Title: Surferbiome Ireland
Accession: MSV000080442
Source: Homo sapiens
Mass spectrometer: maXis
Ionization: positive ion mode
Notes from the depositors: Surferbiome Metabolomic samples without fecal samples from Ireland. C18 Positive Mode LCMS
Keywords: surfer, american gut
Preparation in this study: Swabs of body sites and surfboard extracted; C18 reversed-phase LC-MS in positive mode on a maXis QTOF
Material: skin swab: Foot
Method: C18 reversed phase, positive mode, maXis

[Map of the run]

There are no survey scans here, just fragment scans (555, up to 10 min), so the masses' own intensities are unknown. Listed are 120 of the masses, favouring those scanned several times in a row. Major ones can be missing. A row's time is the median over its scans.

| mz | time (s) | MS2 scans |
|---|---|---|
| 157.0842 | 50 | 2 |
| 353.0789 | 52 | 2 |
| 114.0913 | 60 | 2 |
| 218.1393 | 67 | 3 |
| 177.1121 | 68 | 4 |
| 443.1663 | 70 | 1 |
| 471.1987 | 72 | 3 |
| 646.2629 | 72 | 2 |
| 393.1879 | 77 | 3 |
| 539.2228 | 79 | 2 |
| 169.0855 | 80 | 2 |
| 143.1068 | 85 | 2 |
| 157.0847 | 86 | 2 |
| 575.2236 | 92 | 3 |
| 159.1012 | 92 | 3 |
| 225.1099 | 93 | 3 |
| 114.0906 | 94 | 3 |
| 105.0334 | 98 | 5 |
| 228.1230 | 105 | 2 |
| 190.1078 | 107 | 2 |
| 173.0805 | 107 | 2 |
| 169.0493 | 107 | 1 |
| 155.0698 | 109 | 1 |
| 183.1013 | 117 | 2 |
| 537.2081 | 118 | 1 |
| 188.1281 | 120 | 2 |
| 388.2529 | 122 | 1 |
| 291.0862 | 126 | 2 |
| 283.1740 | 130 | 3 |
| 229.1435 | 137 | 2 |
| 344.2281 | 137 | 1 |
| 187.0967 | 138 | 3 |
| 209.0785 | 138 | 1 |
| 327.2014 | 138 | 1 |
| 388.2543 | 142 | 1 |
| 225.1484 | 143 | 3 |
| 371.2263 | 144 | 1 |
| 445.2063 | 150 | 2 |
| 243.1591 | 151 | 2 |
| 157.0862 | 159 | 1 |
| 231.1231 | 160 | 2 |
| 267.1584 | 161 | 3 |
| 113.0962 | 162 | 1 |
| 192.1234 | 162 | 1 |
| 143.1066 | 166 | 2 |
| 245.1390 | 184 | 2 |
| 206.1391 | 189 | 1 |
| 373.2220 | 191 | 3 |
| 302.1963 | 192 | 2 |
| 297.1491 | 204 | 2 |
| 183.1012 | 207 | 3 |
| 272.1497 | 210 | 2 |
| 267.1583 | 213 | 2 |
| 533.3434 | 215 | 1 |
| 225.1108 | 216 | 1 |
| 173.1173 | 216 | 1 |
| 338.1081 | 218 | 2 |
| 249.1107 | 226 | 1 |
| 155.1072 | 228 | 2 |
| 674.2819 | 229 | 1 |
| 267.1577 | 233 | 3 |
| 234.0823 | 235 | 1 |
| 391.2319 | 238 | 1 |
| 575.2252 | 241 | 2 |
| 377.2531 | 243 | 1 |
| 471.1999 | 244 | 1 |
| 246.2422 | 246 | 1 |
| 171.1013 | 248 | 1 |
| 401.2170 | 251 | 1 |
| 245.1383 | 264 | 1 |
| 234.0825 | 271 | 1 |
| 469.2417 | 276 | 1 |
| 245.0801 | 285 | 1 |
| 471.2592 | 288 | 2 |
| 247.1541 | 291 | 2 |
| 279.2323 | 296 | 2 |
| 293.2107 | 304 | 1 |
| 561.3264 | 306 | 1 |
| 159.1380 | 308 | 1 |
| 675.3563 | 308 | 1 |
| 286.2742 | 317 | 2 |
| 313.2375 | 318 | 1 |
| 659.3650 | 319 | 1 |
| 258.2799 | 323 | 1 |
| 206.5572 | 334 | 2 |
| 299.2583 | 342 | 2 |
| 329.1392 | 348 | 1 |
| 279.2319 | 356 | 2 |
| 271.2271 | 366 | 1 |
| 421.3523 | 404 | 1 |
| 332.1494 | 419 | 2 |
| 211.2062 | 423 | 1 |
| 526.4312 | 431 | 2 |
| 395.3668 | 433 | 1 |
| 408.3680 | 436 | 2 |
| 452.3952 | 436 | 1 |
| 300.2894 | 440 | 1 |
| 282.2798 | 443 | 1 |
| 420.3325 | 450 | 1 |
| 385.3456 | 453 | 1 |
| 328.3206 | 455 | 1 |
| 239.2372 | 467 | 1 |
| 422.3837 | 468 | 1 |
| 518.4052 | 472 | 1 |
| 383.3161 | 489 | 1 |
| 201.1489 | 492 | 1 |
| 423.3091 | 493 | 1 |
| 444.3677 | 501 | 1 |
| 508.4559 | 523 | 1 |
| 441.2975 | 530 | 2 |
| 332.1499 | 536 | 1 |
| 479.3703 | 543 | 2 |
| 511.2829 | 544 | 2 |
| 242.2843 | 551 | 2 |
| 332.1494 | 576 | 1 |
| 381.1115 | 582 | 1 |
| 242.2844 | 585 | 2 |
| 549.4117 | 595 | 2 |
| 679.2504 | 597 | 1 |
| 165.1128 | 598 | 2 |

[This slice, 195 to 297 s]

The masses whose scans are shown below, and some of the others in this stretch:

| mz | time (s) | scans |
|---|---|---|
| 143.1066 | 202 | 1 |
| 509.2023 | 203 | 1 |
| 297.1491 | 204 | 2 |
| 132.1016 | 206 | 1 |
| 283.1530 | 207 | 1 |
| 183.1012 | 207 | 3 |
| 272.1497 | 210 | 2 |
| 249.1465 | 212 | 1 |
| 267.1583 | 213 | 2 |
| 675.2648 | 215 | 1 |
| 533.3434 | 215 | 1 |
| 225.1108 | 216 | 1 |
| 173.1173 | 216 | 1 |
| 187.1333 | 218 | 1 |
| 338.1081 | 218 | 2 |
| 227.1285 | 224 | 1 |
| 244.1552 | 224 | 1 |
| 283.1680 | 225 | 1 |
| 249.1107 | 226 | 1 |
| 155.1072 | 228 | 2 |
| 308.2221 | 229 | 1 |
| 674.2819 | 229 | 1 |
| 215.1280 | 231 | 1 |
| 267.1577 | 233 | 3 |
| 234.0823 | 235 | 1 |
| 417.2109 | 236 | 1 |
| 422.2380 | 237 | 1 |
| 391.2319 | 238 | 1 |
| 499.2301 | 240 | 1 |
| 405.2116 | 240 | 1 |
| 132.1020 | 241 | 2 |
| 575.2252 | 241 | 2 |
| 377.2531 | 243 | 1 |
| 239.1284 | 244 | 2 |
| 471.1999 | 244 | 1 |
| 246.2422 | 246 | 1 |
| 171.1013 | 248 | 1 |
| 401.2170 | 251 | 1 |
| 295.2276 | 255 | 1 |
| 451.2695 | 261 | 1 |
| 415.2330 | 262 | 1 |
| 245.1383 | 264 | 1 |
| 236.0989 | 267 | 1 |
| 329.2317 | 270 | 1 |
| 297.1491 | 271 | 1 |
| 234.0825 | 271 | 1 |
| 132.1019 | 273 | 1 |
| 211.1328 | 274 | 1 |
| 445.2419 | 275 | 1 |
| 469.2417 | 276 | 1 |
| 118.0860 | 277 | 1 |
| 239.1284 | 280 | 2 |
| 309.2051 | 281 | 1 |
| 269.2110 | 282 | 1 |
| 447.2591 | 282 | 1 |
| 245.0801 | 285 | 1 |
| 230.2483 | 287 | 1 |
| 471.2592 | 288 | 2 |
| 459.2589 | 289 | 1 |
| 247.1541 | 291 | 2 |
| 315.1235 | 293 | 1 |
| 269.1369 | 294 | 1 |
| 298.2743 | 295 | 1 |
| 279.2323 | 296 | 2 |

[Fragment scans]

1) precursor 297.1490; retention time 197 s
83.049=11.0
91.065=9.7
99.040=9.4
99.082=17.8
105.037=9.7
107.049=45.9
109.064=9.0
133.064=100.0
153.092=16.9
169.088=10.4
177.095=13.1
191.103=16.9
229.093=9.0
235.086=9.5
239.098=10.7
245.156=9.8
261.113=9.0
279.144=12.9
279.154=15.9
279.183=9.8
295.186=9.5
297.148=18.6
Likely formula C19H20O3 ([M+H]+, ion C19H21O3+).

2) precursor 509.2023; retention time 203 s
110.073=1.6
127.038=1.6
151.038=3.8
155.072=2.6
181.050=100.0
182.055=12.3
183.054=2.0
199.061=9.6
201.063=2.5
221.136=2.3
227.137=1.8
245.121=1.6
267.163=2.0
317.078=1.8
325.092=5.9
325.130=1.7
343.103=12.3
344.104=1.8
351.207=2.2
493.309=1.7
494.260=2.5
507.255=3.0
Tentative composition C25H33O11+. This scan alone may not settle the call. Confidence 0.75.

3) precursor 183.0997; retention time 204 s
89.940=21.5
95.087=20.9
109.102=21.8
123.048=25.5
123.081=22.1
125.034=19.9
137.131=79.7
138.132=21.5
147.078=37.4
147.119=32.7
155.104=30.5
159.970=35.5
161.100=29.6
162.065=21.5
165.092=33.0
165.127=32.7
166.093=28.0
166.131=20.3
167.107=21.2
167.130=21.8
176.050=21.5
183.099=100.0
Mass differences fit CO to 155.104. Tentative composition C6H11N6O+. This scan alone may not settle the call. Some main peaks are unassigned, so the spectrum may be mixed.

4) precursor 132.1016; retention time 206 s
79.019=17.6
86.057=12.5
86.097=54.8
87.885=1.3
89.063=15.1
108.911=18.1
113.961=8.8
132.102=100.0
Mass differences fit CH2O2 to 86.097. Likely formula C6H13NO2 ([M+H]+, ion C6H14NO2+).

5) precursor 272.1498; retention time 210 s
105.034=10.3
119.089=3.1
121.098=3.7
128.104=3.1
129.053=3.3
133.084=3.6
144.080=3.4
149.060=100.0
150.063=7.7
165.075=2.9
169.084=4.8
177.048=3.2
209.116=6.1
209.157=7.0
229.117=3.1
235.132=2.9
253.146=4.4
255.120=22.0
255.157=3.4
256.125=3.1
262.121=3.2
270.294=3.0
Ion formula C13H22NO5+; adduct and structure open. Confidence 0.92.
Possible structures for C13H18O5 [M+NH4]+ (probability): 2-[2-(2-hydroxyethoxy)ethoxy]ethyl benzoate, O=C(OCCOCCOCCO)c1ccccc1 (0.18) | other (0.82)

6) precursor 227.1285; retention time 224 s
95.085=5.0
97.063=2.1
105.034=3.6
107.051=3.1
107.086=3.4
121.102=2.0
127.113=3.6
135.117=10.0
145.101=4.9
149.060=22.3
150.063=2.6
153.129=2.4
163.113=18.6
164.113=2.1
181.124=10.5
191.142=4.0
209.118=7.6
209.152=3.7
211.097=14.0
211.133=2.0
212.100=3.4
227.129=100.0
Ion formula C12H19O4+; adduct and structure open. Confidence 0.99.

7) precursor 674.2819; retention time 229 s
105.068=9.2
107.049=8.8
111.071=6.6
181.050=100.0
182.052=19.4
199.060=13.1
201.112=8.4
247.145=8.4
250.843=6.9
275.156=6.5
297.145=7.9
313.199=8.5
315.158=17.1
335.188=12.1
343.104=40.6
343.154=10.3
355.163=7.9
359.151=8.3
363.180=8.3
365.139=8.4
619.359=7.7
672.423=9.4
Likely formula C34H40O13 ([M+NH4]+, ion C34H44NO13+). Confidence 0.96.
Possible structures for C34H40O13 [M+NH4]+ (probability): COc1cc(C(=O)OCC2OC(OC(CCc3ccc(O)cc3)CC(=O)CCc3ccc(O)cc3)C(O)C(O)C2O)cc(OC)c1O (in silico) (0.19) | other (0.81)

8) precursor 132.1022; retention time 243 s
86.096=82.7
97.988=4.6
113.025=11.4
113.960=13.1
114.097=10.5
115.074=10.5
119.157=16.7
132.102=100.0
Likely formula C6H13NO2 ([M+H]+, ion C6H14NO2+). Confidence 0.98.
Possible structures for C6H13NO2 [M+H]+ (probability): Leucine, CC(C)CC(N)C(=O)O (0.13) | Isoleucine, CCC(C)C(N)C(=O)O (0.05) | (2-amino-3-methylbutan-2-yl) formate, CC(C)C(C)(N)OC=O (0.04) | other (0.78)

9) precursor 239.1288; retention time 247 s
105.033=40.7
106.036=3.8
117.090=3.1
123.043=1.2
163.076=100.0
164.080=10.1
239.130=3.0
Likely formula C13H18O4 ([M+H]+, ion C13H19O4+). Confidence 1.00.

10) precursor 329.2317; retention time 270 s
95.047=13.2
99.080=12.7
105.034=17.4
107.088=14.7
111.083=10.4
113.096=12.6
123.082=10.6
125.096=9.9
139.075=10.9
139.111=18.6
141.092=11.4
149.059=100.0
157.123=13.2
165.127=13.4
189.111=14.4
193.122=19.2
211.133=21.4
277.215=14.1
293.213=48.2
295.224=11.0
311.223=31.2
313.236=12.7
Tentative composition C18H33O5+. Confidence 0.57.

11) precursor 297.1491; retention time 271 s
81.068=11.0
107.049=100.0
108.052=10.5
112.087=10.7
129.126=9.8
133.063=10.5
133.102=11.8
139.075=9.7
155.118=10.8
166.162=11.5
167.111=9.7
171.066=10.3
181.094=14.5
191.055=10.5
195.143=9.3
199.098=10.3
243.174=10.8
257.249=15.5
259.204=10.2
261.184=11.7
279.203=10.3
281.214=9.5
Likely formula C19H20O3 ([M+H]+, ion C19H21O3+). Some main peaks are unassigned, so the spectrum may be mixed.

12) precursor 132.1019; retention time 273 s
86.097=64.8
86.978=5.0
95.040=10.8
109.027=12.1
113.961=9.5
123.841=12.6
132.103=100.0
Likely formula C6H13NO2 ([M+H]+, ion C6H14NO2+). Confidence 0.97.
Possible structures for C6H13NO2 [M+H]+ (probability): Isoleucine, CCC(C)C(N)C(=O)O (0.13) | Leucine, CC(C)CC(N)C(=O)O (0.05) | other (0.82)

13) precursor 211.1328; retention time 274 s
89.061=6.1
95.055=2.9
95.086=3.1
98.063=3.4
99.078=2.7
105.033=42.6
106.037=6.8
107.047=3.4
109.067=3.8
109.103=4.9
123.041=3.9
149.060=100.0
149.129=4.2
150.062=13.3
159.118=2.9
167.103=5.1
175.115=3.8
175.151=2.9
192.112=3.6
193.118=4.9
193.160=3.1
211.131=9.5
Ion formula C12H19O3+; adduct and structure open. This scan alone may not settle the call. Confidence 0.96.

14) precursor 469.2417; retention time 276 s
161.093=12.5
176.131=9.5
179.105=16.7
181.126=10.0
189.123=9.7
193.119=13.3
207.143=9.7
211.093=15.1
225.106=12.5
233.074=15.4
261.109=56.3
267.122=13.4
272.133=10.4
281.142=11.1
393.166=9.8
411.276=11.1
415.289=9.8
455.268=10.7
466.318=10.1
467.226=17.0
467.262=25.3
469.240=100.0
Tentative composition C22H38NaO9+. This ion alone may not settle the call.

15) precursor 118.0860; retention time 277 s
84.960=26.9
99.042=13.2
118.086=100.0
Tentative composition C5H12NO2+. This scan alone may not settle the call.

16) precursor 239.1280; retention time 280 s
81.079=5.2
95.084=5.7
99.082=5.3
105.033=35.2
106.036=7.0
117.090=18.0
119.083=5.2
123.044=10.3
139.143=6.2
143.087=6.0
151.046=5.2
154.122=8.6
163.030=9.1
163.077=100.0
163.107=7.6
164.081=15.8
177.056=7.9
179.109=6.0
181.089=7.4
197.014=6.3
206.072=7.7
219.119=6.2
Ion formula C13H19O4+; adduct and structure open. This scan alone may not settle the call.

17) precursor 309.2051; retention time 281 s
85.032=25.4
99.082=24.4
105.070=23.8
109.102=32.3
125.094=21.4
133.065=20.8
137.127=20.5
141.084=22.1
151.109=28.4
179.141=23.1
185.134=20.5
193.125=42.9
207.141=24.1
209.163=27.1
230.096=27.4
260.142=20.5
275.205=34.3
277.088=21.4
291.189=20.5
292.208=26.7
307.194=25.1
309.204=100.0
Tentative composition C18H29O4+. This scan alone may not settle the call. Some main peaks are unassigned, so the spectrum may be mixed.

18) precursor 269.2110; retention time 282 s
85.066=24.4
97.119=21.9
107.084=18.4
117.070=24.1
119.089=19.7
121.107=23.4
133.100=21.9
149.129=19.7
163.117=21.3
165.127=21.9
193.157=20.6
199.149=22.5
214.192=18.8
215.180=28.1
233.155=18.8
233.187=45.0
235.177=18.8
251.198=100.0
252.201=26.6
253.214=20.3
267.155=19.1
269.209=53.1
Tentative composition C16H29O3+. Some main peaks are unassigned, so the spectrum may be mixed.

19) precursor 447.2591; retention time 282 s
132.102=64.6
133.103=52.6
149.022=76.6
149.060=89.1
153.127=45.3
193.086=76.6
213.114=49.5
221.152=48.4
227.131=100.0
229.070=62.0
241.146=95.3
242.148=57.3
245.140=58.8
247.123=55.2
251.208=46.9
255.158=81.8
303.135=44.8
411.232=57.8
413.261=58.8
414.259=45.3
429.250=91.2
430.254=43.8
Tentative composition C22H39O9+. This scan alone may not settle the call.

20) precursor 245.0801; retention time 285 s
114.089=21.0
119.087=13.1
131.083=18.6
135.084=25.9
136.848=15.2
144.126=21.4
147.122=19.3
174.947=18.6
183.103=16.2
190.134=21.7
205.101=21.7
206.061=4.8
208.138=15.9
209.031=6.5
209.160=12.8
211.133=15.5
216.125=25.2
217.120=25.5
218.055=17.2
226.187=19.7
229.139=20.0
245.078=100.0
Tentative composition C12H14NaO4+. This scan alone may not settle the call. Some main peaks are unassigned, so the spectrum may be mixed.

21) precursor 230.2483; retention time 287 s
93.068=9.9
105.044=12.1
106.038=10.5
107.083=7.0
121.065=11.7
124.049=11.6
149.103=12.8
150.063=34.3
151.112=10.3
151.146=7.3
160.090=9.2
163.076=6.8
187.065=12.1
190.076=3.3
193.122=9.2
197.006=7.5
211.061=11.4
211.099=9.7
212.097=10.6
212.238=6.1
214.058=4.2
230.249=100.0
Mass differences fit H2O to 212.238. Tentative composition C14H32NO+.

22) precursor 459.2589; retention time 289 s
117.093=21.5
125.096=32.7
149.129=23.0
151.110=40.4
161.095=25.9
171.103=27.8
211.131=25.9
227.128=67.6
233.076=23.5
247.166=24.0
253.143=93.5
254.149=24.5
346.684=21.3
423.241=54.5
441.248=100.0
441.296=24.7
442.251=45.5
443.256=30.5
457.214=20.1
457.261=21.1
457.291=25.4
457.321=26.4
Mass differences fit H2O to 441.248. Candidate ion formulas, none certain: C21H40NaO9+ 0.33.

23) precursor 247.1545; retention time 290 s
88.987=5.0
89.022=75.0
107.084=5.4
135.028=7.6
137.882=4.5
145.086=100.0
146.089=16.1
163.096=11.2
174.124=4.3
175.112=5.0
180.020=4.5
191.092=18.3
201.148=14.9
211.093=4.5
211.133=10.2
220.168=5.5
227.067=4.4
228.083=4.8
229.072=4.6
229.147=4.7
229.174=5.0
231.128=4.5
Likely formula C12H22O5 ([M+H]+, ion C12H23O5+). Confidence 0.95.
Possible structures for C12H22O5 [M+H]+ (probability): dibutyl (s)-malate, CCCCOC(=O)CC(O)C(=O)OCCCC (0.19) | butyl 2-(2-butoxy-2-oxoethoxy)acetate, CCCCOC(=O)COCC(=O)OCCCC (0.06) | other (0.75)

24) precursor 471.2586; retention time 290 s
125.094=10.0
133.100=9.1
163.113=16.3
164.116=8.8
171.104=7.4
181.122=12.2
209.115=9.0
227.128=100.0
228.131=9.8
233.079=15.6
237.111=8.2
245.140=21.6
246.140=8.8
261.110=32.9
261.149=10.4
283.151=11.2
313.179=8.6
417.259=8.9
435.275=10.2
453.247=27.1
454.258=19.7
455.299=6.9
Mass differences fit H2O to 453.247. Tentative composition C24H39O9+. Confidence 0.52.

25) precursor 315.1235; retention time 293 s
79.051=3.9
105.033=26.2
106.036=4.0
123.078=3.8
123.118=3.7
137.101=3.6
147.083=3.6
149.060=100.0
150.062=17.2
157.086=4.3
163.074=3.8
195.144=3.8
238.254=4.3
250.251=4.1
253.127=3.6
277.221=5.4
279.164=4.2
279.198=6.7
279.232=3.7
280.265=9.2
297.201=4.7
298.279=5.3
Tentatively Diethylene glycol dibenzoate, O=C(OCCOCCOC(=O)c1ccccc1)c1ccccc1 or a related isomer (C18H18O5, [M+H]+). Confidence 0.64.
Possible structures for C18H18O5 [M+H]+ (probability): Diethylene glycol dibenzoate, O=C(OCCOCCOC(=O)c1ccccc1)c1ccccc1 (0.43) | other (0.57)

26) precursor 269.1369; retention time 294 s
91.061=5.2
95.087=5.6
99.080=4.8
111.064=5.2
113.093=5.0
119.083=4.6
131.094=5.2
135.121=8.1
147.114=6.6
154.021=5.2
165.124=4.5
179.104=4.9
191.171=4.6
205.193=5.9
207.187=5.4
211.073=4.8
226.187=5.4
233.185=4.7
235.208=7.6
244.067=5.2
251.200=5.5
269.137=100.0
Elutes with scan 23, and together they fit one molecule, C12H22O5, as [M+H]+ there and [M+Na]+ here. The ion is then C12H22NaO5+.

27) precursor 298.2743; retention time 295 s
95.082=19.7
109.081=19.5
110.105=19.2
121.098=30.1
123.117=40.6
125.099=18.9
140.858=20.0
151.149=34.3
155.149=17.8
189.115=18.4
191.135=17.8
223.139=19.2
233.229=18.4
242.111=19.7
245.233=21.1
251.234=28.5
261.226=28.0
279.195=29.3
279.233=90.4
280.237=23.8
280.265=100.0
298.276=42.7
Ion formula C18H36NO2+; adduct and structure open. Some main peaks are unassigned, so the spectrum may be mixed.

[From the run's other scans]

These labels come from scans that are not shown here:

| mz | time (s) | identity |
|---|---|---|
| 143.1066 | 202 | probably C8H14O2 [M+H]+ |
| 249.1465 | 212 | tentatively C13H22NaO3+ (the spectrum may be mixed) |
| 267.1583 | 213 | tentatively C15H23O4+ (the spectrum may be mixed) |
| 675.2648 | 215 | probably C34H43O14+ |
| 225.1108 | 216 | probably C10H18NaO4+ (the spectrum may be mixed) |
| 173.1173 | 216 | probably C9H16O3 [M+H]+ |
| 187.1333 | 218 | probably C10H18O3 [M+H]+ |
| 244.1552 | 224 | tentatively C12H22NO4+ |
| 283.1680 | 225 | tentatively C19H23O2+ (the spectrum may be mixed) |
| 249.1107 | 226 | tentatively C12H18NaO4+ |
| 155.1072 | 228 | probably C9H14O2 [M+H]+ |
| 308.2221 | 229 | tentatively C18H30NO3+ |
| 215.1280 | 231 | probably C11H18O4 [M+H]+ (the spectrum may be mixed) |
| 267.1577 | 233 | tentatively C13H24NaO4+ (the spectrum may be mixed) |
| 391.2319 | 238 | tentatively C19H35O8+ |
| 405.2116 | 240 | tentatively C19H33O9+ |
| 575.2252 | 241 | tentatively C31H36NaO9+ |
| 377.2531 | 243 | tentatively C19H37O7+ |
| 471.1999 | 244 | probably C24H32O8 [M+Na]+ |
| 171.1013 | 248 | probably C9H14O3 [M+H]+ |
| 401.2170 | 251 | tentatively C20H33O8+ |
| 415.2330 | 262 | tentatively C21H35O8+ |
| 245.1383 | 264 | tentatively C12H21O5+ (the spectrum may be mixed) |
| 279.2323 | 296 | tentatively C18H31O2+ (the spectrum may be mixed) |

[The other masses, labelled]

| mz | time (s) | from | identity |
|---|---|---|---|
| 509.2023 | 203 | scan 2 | tentatively C25H33O11+ |
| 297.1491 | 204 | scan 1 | probably C19H20O3 [M+H]+ |
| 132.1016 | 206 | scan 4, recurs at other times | probably C6H13NO2 [M+H]+ (perhaps background, or a peak's tail) |
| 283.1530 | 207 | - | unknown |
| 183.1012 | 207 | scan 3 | tentatively C6H11N6O+ (the spectrum may be mixed) |
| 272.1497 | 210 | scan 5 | C13H22NO5+ |
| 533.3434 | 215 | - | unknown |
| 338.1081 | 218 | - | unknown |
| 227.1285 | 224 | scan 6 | C12H19O4+ |
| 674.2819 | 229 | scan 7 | probably C34H40O13 [M+NH4]+ |
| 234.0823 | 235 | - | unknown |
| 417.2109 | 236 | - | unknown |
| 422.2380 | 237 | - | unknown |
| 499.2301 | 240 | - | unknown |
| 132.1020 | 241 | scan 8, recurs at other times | probably C6H13NO2 [M+H]+ (perhaps background, or a peak's tail) |
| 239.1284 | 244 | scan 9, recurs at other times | probably C13H18O4 [M+H]+ (perhaps background, or a peak's tail) |
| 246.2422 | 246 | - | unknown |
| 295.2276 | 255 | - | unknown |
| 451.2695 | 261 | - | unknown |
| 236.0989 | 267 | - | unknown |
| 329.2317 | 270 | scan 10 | tentatively C18H33O5+ |
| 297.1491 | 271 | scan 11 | probably C19H20O3 [M+H]+ (the spectrum may be mixed) |
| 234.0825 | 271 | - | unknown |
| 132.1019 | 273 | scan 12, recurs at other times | probably C6H13NO2 [M+H]+ (perhaps background, or a peak's tail) |
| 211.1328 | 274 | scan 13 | probably C12H19O3+ |
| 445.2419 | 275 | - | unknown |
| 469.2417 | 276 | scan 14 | tentatively C22H38NaO9+ |
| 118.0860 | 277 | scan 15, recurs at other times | tentatively C5H12NO2+ (perhaps background, or a peak's tail) |
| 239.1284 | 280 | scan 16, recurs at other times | probably C13H19O4+ (perhaps background, or a peak's tail) |
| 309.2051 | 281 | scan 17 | tentatively C18H29O4+ (the spectrum may be mixed) |
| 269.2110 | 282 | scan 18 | tentatively C16H29O3+ (the spectrum may be mixed) |
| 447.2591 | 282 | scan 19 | tentatively C22H39O9+ |
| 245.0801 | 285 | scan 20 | tentatively C12H14NaO4+ (the spectrum may be mixed) |
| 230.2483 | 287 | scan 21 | tentatively C14H32NO+ |
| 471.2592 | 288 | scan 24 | tentatively C24H39O9+ |
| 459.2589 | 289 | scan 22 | unknown |
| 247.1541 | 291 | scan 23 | probably C12H22O5 [M+H]+ |
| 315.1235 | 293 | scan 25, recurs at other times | tentatively Diethylene glycol dibenzoate or an isomer, C18H18O5 [M+H]+, usually a lab contaminant (perhaps background, or a peak's tail) |
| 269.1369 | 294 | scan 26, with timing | probably [M+Na]+ of the molecule that gives 247.1541 (C12H22O5) |
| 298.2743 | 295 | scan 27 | probably C18H36NO2+ (the spectrum may be mixed) |

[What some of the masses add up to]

- At 291 s, 2 masses probably come from one molecule, C12H22O5: 247.1541 [M+H]+ and 269.1369 [M+Na]+.